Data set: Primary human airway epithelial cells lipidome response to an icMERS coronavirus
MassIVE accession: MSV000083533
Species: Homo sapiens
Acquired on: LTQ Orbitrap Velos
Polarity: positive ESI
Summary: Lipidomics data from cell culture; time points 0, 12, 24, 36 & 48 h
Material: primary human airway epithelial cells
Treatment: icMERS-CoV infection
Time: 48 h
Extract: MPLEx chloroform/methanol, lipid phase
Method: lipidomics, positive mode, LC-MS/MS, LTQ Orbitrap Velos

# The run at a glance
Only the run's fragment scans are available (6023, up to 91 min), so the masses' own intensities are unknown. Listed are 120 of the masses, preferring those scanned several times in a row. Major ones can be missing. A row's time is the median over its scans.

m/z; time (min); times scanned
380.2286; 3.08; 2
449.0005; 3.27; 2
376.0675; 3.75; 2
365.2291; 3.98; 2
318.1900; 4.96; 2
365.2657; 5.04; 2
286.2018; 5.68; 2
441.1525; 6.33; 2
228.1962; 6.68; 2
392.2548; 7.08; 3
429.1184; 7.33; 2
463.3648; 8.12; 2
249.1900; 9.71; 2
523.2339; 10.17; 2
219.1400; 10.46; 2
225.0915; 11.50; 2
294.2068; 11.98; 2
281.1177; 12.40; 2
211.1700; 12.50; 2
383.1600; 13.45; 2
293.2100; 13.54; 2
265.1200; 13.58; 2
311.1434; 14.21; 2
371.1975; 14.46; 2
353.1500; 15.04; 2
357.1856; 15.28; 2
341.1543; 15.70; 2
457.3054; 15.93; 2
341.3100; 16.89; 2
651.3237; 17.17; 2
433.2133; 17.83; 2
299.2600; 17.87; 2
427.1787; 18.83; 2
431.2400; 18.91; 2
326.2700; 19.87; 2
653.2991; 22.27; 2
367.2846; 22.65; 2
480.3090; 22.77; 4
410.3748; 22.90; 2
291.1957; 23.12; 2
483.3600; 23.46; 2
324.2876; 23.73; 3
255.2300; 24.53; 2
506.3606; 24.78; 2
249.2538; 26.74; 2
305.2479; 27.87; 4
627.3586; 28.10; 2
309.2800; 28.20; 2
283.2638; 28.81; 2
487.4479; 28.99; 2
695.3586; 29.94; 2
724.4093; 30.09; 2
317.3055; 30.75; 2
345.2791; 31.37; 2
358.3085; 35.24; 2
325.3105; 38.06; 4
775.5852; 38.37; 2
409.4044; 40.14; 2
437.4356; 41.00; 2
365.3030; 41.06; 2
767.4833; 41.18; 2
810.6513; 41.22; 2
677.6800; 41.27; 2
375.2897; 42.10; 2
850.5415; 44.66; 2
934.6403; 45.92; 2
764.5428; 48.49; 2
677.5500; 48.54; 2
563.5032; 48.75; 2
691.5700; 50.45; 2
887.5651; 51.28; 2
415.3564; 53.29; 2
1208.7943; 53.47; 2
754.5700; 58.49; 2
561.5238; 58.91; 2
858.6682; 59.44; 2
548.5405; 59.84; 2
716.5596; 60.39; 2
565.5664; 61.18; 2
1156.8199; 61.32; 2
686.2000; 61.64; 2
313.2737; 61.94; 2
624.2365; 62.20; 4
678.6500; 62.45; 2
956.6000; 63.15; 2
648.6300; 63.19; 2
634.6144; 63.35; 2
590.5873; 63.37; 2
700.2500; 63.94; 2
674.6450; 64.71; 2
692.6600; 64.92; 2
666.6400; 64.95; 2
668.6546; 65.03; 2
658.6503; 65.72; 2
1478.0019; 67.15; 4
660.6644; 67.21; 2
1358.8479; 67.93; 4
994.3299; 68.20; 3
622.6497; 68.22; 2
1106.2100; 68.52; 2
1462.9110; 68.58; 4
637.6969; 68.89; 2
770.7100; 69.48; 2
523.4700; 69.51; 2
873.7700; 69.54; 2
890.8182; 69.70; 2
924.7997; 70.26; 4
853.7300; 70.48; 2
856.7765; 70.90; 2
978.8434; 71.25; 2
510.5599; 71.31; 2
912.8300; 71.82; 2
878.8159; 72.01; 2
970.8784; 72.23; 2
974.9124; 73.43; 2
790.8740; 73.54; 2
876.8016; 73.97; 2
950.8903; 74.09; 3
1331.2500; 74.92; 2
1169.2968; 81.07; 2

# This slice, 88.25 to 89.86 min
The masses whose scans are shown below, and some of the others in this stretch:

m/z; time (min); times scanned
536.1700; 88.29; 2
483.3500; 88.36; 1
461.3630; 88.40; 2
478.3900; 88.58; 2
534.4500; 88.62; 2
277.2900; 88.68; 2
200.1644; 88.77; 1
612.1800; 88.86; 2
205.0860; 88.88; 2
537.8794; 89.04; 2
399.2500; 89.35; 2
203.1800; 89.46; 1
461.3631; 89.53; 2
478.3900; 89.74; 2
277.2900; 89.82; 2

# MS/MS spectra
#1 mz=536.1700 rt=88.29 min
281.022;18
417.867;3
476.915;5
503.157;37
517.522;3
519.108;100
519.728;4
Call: Reads as siloxane background ion. This scan alone may not settle the call. (p = 0.93)

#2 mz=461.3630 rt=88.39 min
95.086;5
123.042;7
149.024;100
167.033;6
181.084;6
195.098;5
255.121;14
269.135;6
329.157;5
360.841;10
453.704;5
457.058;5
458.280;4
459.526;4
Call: Ion C29H49O4+, likely [M+H]+ of C29H48O4; structure open. This scan alone may not settle the call. (p = 0.71).
Peaks: 95.086 C7H11+ | 149.024 C8H5O3+ | 167.033 C8H7O4+

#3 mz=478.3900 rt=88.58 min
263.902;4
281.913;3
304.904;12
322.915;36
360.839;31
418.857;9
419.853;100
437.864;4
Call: Tentative composition C29H52NO4+. This scan alone may not settle the call. Much of the strong signal is not assigned to this ion.

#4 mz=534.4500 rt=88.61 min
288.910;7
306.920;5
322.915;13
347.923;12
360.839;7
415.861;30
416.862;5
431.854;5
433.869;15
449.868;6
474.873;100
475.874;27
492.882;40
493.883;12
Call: Tentative composition C33H60NO4+. This scan alone may not settle the call.

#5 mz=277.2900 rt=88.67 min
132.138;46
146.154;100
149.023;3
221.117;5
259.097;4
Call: Unknown.

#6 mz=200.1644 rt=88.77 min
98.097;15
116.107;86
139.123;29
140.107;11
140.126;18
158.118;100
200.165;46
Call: Ion C11H22NO2+, likely [M+H]+ of C11H21NO2; structure open. (p = 0.74).
Peaks: 98.097 C6H12N+ | 116.107 C6H14NO+ (C5H8O lost) | 140.107 C8H14NO+ (C3H8O lost) | 158.118 C8H16NO2+ (C3H6 lost) | 200.165 precursor

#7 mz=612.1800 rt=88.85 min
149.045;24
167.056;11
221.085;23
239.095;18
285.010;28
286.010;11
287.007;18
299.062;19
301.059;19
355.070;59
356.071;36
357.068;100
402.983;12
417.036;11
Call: [M+H]+ of C25H33N5O9S2; a weak lead is CCOC(=O)N1CCc2c(sc(NC(=O)c3ccc(S(=O)(=O)N(CCOC)CCOC)cc3)c2C(=O)NC(N)=O)C1 or something close to it. This scan alone may not settle the call. (p = 0.51).
Peaks: 221.085 C9H17O4S+ | 239.095 C9H19O5S+ | 417.036 C19H15NO6S2+•

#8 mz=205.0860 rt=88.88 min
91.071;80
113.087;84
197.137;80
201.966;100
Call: Tentative composition C12H13O3+.

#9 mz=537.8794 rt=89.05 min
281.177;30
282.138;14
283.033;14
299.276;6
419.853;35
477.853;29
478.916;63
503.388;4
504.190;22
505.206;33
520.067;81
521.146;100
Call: Reads as inorganic or metal-containing ion. This scan alone may not settle the call. (p = 0.78)

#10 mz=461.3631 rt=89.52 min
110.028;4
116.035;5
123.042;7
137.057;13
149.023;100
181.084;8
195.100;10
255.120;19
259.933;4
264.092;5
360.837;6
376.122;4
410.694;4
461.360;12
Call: Ion C29H49O4+, likely [M+H]+ of C29H48O4; structure open. This scan alone may not settle the call. (p = 0.72).
Peaks: 149.023 C8H5O3+ | 461.360 precursor

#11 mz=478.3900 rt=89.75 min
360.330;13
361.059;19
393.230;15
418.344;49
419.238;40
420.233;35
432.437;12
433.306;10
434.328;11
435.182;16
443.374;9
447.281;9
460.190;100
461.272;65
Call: Tentative composition C29H52NO4+.

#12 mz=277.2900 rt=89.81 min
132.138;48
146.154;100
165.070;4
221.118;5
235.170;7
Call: No confident match or formula.

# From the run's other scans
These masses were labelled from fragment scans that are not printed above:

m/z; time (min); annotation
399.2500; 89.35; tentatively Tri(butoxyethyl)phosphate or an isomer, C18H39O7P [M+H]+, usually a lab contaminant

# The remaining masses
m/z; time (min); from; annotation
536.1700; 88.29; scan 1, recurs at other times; probably a siloxane background ion (perhaps background, or a peak's tail)
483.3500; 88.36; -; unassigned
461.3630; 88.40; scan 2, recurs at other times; probably C29H48O4 [M+H]+ (perhaps background, or a peak's tail)
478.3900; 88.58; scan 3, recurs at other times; tentatively C29H52NO4+ (the spectrum may be mixed) (perhaps background, or a peak's tail)
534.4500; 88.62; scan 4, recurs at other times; tentatively C33H60NO4+ (perhaps background, or a peak's tail)
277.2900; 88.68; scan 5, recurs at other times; unassigned (perhaps background, or a peak's tail)
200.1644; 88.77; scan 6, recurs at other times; probably C11H21NO2 [M+H]+ (perhaps background, or a peak's tail)
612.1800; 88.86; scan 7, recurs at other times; tentatively CCOC(=O)N1CCc2c(sc(NC(=O)c3ccc(S(=O)(=O)N(CCOC)CCOC)cc3)c2C(=O)NC(N)=O)C1 or an isomer, C25H33N5O9S2 [M+H]+ (perhaps background, or a peak's tail)
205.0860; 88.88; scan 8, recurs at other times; tentatively C12H13O3+ (perhaps background, or a peak's tail)
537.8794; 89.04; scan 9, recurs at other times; probably an inorganic or metal-containing ion (perhaps background, or a peak's tail)
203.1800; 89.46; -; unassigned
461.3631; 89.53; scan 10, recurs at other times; probably C29H48O4 [M+H]+ (perhaps background, or a peak's tail)
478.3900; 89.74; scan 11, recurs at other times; tentatively C29H52NO4+ (perhaps background, or a peak's tail)
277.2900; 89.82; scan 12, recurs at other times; unassigned (perhaps background, or a peak's tail)